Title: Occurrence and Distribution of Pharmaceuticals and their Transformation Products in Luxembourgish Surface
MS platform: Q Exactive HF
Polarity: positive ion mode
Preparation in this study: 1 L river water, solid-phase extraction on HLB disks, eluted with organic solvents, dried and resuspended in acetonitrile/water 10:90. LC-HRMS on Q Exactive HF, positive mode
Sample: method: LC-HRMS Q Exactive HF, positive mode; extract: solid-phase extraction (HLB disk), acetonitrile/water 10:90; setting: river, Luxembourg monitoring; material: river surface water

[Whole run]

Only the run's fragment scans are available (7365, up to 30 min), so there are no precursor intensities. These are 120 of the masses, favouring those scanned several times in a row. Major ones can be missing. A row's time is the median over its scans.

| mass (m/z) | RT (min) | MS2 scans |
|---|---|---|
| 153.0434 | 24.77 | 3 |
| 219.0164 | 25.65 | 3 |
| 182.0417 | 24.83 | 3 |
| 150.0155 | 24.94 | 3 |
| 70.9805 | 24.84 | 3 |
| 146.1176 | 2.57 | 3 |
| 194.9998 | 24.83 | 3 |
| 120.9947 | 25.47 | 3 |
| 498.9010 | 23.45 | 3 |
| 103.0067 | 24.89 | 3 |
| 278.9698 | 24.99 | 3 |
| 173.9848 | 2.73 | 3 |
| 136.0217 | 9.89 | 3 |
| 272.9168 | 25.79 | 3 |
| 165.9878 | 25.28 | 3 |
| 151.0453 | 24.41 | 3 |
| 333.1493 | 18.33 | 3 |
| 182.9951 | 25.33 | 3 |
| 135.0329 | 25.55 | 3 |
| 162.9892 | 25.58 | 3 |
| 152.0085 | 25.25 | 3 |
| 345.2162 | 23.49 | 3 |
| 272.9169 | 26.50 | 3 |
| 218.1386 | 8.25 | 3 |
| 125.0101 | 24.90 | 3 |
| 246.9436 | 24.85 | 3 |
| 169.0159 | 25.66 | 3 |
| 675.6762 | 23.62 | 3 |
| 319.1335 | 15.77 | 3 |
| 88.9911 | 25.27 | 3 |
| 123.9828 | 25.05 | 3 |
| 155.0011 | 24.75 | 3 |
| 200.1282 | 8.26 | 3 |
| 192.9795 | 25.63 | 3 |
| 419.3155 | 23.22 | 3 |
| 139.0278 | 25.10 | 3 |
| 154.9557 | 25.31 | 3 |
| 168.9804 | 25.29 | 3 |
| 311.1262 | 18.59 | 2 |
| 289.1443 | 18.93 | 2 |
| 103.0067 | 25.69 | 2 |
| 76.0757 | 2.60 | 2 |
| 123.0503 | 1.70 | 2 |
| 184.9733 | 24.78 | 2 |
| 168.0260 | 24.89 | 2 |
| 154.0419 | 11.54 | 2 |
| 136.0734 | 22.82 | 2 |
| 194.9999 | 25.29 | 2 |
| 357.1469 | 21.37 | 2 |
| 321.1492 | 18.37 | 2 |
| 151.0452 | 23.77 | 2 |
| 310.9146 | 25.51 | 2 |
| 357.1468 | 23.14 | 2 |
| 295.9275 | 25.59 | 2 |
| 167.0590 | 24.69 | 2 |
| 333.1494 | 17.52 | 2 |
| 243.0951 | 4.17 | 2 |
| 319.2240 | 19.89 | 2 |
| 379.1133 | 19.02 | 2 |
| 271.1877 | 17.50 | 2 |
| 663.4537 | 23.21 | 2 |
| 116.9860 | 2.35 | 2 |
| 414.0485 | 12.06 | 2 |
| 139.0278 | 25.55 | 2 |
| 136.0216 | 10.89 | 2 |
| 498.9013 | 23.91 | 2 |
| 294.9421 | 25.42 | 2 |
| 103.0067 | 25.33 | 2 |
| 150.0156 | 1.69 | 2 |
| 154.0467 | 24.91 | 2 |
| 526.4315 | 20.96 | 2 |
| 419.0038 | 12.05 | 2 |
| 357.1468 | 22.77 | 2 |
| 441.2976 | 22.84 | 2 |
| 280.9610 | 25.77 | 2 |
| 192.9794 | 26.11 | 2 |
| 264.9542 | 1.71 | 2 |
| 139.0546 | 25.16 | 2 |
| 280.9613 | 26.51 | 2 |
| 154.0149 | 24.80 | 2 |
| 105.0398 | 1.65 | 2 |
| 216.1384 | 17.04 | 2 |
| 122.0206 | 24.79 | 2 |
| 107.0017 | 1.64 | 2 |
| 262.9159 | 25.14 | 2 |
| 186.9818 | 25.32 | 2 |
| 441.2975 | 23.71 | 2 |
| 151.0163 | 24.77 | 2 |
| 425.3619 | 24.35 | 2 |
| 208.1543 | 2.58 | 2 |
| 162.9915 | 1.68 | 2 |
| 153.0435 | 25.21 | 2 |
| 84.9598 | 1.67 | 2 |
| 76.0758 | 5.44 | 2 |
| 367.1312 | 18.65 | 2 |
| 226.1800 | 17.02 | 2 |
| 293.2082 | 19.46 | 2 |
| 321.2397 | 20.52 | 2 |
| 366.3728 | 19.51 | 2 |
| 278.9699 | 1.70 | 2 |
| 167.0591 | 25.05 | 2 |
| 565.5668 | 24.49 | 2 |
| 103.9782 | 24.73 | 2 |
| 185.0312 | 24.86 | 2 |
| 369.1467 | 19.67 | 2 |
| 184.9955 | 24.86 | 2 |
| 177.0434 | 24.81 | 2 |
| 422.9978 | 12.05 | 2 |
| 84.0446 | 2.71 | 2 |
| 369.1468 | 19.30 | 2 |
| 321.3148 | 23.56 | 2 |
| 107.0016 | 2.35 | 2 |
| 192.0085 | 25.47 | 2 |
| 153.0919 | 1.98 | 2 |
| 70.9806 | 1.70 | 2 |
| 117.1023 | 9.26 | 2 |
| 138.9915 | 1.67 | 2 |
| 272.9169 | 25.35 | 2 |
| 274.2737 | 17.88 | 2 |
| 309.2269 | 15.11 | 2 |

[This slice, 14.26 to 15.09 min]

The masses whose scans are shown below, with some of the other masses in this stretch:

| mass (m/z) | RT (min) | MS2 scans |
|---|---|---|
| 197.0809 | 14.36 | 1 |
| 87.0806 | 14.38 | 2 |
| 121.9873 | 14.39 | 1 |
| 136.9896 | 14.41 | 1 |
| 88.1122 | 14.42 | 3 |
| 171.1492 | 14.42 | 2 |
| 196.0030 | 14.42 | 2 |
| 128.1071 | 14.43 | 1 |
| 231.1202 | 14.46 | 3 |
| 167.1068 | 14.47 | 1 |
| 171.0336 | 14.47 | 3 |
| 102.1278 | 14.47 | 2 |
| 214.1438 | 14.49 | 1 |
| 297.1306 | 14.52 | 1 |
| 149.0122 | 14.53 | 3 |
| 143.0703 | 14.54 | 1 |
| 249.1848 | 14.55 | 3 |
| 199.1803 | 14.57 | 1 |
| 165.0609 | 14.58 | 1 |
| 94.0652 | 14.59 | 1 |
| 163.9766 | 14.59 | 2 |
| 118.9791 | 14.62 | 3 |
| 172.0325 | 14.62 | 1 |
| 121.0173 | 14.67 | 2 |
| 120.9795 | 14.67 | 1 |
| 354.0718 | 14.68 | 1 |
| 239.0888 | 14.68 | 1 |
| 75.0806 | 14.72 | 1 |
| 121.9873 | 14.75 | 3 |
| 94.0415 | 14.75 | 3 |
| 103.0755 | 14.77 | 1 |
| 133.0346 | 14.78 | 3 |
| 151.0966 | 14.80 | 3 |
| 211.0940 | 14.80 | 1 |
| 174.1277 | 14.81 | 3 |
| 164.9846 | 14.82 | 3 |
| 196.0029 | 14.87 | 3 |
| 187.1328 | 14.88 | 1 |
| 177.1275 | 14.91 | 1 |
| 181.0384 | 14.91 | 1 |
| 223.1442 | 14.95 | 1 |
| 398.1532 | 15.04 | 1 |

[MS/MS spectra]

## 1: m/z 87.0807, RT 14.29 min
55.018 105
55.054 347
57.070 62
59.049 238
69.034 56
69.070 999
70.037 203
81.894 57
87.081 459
Ion C5H11O+, likely [M+H]+ of C5H10O; structure open. Class: Organooxygen compounds.
Peaks: 55.054 C4H7+ (loss of CH4O); 57.070 C4H9+ (loss of CH2O); 59.049 C3H7O+ (loss of C2H4); 69.070 C5H9+ (loss of H2O); 87.081 C5H11O+ (precursor)
Candidates for C5H10O [M+H]+, with the chance of each: Pentanal, CCCCC=O: 0.37; Isovaleraldehyde, CC(C)CC=O: 0.07; 2-methylbutanal, CCC(C)C=O: 0.06; 2-methyl-3-buten-2-ol, C=CC(C)(C)O: 0.05; not listed: 0.45

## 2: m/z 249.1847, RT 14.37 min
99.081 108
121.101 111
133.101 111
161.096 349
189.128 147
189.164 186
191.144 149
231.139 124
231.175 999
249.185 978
Ion C16H25O2+, likely [M+H]+ of C16H24O2; structure open.
Peaks: 99.081 C6H11O+; 121.101 C9H13+; 133.101 C10H13+; 161.096 C11H13O+ (loss of C5H12O); 189.128 C13H17O+ (loss of C3H8O); 189.164 C14H21+ (loss of C2H4O2); 191.144 C13H19O+ (loss of C3H6O); 231.175 C16H23O+ (loss of H2O); 249.185 C16H25O2+ (precursor)

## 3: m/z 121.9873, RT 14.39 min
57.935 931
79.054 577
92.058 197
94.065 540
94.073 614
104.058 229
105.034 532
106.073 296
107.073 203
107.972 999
No annotation.

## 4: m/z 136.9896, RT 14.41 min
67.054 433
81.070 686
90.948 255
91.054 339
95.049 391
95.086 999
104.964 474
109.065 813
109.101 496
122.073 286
Mass differences fit CH4O to 104.964, C2H6O to 90.948.

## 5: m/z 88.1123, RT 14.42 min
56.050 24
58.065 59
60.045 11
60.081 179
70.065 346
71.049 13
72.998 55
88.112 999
Ion C5H14N+, likely [M+H]+ of C5H13N; structure open.

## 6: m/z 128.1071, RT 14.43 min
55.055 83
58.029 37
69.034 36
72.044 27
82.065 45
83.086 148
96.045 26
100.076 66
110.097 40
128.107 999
Composition C7H14NO+; not identified further.
Peaks: 55.055 C4H7+ (loss of C3H7NO); 58.029 C2H4NO+ (loss of C5H10); 69.034 C4H5O+ (loss of C3H9N); 72.044 C3H6NO+ (loss of C4H8); 82.065 C5H8N+ (loss of C2H6O); 83.086 C6H11+ (loss of CH3NO); 100.076 C5H10NO+ (loss of C2H4); 110.097 C7H12N+ (loss of H2O); 128.107 C7H14NO+ (precursor)

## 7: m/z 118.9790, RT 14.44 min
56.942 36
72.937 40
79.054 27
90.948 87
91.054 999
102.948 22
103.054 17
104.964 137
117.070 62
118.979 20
No annotation.

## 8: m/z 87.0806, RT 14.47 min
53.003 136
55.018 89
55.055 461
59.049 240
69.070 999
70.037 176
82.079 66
Ion C5H11O+, likely [M+H]+ of C5H10O; structure open.
Peaks: 55.055 C4H7+ (loss of CH4O); 59.049 C3H7O+ (loss of C2H4); 69.070 C5H9+ (loss of H2O)
Candidates for C5H10O [M+H]+, with the chance of each: Pentanal, CCCCC=O: 0.37; Isovaleraldehyde, CC(C)CC=O: 0.07; 2-methylbutanal, CCC(C)C=O: 0.06; 2-methyl-3-buten-2-ol, C=CC(C)(C)O: 0.05; not listed: 0.45

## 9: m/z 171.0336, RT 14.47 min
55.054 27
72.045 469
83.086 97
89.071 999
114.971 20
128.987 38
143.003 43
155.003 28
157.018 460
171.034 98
Likely calcium adduct ion: CaC7H10NNa+. A better scan would help confirm this.

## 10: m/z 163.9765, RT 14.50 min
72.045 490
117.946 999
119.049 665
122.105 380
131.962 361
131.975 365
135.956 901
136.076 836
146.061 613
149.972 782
Reads as inorganic or metal-containing ion.

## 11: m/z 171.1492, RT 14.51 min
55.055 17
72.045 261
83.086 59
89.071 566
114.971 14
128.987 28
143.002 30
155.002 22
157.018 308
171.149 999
[M+H]+ of C9H18N2O; best candidate, uncertain: 3-Cyclohexyl-1,1-dimethylurea, CN(C)C(=O)NC1CCCCC1.
Peaks: 72.045 C3H6NO+ (loss of C6H13N); 83.086 C6H11+ (loss of C3H8N2O); 89.071 C3H9N2O+ (loss of C6H10); 171.149 C9H19N2O+ (precursor)
Candidates for C9H18N2O [M+H]+, with the chance of each: 3-Cyclohexyl-1,1-dimethylurea, CN(C)C(=O)NC1CCCCC1: 0.52; not listed: 0.48

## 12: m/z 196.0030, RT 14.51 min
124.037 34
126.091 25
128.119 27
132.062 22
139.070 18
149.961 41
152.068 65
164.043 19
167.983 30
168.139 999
Likely iron adduct ion: FeC4H12O5+. A better scan would help confirm this.

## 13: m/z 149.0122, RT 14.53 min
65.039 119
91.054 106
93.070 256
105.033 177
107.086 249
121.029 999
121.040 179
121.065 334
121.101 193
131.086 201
Not annotated.

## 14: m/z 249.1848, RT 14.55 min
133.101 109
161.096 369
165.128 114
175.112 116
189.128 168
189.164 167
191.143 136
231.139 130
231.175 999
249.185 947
Ion C16H25O2+, likely [M+H]+ of C16H24O2; structure open.
Peaks: 133.101 C10H13+; 161.096 C11H13O+ (loss of C5H12O); 165.128 C11H17O+ (loss of C5H8O); 175.112 C12H15O+ (loss of C4H10O); 189.128 C13H17O+ (loss of C3H8O); 189.164 C14H21+ (loss of C2H4O2); 191.143 C13H19O+ (loss of C3H6O); 231.175 C16H23O+ (loss of H2O); 249.185 C16H25O2+ (precursor)

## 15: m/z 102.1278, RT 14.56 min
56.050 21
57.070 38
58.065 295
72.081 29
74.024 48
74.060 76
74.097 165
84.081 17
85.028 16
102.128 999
Ion C6H16N+, likely [M+H]+ of C6H15N; structure open.
Peaks: 57.070 C4H9+ (loss of C2H7N); 58.065 C3H8N+ (loss of C3H8); 72.081 C4H10N+ (loss of C2H6); 74.097 C4H12N+ (loss of C2H4); 102.128 C6H16N+ (precursor)
Candidates for C6H15N [M+H]+, with the chance of each: Triethylamine, CCN(CC)CC: 0.56; hexylamine, CCCCCCN: 0.04; not listed: 0.40

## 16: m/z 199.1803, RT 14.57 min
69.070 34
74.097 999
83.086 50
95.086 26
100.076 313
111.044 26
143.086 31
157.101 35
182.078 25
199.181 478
Ion C11H23N2O+, likely [M+H]+ of C11H22N2O; structure open.
Peaks: 74.097 C4H12N+; 83.086 C6H11+; 100.076 C5H10NO+ (loss of C6H13N); 199.181 C11H23N2O+ (precursor)
Candidates for C11H22N2O [M+H]+, with the chance of each: 3-cyclohexyl-1,1-diethylurea, CCN(CC)C(=O)NC1CCCCC1: 0.20; not listed: 0.80

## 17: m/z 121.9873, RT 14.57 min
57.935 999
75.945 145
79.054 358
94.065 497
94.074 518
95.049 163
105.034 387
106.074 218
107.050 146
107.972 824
Mass differences fit C2H6O to 75.945.

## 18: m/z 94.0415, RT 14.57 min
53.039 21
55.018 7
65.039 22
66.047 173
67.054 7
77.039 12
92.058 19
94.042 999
Mass differences fit CO to 66.047. Fragments with one fitting formula: 77.039 C6H5+, 65.039 C5H5+, 53.039 C4H5+.

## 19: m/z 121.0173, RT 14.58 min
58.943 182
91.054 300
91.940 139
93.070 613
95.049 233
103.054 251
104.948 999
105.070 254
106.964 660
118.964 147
Not annotated.

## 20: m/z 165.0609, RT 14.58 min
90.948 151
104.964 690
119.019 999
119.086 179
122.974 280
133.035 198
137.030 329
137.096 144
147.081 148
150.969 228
Likely magnesium adduct ion: MgC4H13O5+.

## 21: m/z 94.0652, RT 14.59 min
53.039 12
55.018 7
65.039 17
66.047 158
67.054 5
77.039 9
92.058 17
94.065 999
Composition C6H8N+; not identified further.
Peaks: 53.039 C4H5+ (loss of C2H3N); 65.039 C5H5+ (loss of CH3N); 77.039 C6H5+ (loss of NH3); 94.065 C6H8N+ (precursor)

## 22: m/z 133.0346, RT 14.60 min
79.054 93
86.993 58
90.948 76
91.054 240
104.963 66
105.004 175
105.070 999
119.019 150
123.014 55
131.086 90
Mass differences fit C2H4 to 105.004.

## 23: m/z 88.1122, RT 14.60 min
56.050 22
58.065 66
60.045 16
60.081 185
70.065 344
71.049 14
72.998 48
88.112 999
Ion C5H14N+, likely [M+H]+ of C5H13N; structure open.

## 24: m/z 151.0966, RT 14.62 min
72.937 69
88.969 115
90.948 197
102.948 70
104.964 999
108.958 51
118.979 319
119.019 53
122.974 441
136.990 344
Ion C6H15O4+, likely [M+H]+ of C6H14O4; structure open. Some main peaks are unassigned, so the spectrum may be mixed.

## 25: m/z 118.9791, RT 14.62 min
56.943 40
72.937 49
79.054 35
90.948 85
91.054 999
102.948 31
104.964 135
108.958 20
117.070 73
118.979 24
No annotation.

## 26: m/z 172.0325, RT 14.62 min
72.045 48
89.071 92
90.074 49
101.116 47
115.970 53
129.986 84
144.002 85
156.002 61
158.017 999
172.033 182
Reads as metal adduct ion.

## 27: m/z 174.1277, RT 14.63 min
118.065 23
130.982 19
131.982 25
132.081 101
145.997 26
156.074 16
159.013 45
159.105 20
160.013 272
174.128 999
Composition C12H16N+; not identified further. A better scan would help confirm this.

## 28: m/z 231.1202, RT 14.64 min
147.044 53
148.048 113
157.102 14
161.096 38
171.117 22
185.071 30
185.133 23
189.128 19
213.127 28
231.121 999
Ion formula probably C14H16NO2+. What was isolated is the M+1 isotope of that ion.

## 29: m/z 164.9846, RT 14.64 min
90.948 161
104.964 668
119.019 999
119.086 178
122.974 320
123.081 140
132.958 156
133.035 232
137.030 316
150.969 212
Likely iron adduct ion: FeC3H9O4+. A better scan would help confirm this.

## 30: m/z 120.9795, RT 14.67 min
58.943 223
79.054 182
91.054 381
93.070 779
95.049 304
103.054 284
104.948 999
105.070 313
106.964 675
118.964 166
Likely nickel adduct ion: NiC2H7O2+.

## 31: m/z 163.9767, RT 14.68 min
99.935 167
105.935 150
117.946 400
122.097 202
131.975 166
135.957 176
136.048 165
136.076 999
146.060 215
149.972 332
Reads as inorganic or metal-containing ion.

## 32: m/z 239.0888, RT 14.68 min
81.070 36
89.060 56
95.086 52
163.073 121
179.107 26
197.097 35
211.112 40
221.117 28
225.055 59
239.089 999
Composition C10H16NaO5+; not identified further. Another ion of the same compound would help confirm this.

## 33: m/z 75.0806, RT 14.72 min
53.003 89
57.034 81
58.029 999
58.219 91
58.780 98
Ion formula probably C4H11O+.

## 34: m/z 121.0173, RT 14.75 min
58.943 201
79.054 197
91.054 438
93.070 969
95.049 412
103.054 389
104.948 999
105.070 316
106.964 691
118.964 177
No annotation.

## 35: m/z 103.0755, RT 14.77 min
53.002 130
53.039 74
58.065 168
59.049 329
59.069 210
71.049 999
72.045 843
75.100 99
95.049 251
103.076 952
Ion C5H11O2+, likely [M+H]+ of C5H10O2; structure open.

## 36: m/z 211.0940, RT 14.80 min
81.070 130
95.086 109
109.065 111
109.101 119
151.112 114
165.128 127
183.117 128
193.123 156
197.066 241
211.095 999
Ion formula probably C9H16NaO4+. A better scan would help confirm this.

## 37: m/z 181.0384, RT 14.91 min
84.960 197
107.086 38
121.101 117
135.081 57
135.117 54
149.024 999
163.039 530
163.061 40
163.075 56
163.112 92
Likely calcium adduct ion: CaC4H13O5+.

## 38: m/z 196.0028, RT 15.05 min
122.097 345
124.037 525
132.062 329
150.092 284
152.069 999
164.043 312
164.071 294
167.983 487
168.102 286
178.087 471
Likely iron adduct ion: FeC4H12O5+. A better scan would help confirm this.

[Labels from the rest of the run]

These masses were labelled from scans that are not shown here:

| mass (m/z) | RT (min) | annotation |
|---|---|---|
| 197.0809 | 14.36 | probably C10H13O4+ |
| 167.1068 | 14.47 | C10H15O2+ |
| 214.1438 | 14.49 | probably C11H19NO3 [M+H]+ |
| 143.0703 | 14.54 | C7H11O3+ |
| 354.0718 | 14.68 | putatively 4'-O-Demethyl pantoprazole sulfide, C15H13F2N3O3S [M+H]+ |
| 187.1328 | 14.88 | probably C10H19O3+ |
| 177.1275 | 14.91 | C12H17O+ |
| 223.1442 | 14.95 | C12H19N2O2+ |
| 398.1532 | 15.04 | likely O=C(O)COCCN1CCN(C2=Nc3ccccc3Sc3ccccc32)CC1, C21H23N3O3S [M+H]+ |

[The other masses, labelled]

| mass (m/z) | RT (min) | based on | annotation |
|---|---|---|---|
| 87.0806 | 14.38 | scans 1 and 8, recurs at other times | probably C5H10O [M+H]+ (perhaps background, or a peak's tail) |
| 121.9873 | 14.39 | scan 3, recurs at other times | unlabelled (perhaps background, or a peak's tail) |
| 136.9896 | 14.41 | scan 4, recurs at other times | unlabelled (perhaps background, or a peak's tail) |
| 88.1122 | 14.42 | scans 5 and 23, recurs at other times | probably C5H13N [M+H]+ (perhaps background, or a peak's tail) |
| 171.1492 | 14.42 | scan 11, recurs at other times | tentatively 3-Cyclohexyl-1,1-dimethylurea, C9H18N2O [M+H]+ (perhaps background, or a peak's tail) |
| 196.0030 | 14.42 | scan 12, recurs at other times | probably an iron adduct ion (perhaps background, or a peak's tail) |
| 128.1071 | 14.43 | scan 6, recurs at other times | C7H14NO+ (perhaps background, or a peak's tail) |
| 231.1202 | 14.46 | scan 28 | perhaps an isotope peak of C14H16NO2+ |
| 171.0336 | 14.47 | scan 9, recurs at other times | probably a calcium adduct ion (perhaps background, or a peak's tail) |
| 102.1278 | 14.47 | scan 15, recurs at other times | probably C6H15N [M+H]+ (perhaps background, or a peak's tail) |
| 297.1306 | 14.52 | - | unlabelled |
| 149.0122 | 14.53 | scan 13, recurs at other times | unlabelled (perhaps background, or a peak's tail) |
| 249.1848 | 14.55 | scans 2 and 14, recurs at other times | probably C16H24O2 [M+H]+ (perhaps background, or a peak's tail) |
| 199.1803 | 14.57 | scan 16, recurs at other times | probably C11H22N2O [M+H]+ (perhaps background, or a peak's tail) |
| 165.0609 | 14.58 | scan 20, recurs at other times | probably a magnesium adduct ion (perhaps background, or a peak's tail) |
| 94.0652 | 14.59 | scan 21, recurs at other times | C6H8N+ (perhaps background, or a peak's tail) |
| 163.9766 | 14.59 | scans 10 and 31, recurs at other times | probably an inorganic or metal-containing ion (perhaps background, or a peak's tail) |
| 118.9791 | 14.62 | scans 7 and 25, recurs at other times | unlabelled (perhaps background, or a peak's tail) |
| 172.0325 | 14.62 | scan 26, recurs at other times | probably a metal adduct ion (perhaps background, or a peak's tail) |
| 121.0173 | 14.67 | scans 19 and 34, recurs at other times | unlabelled (perhaps background, or a peak's tail) |
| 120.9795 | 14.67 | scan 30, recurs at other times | probably a nickel adduct ion (perhaps background, or a peak's tail) |
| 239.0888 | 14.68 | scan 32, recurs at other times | probably C10H16NaO5+ (perhaps background, or a peak's tail) |
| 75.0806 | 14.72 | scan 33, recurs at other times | tentatively C4H11O+ (perhaps background, or a peak's tail) |
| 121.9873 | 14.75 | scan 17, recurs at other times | unlabelled (perhaps background, or a peak's tail) |
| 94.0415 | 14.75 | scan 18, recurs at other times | unlabelled (perhaps background, or a peak's tail) |
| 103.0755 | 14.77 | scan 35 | probably C5H10O2 [M+H]+ |
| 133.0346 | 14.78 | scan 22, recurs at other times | unlabelled (perhaps background, or a peak's tail) |
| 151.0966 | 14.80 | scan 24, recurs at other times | probably C6H14O4 [M+H]+ (the spectrum may be mixed) (perhaps background, or a peak's tail) |
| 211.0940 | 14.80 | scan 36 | tentatively C9H16NaO4+ |
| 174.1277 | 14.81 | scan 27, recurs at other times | probably C12H16N+ (perhaps background, or a peak's tail) |
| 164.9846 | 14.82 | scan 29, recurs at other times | probably an iron adduct ion (perhaps background, or a peak's tail) |
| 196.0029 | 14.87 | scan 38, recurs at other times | probably an iron adduct ion (perhaps background, or a peak's tail) |
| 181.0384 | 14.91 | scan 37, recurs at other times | probably a calcium adduct ion (perhaps background, or a peak's tail) |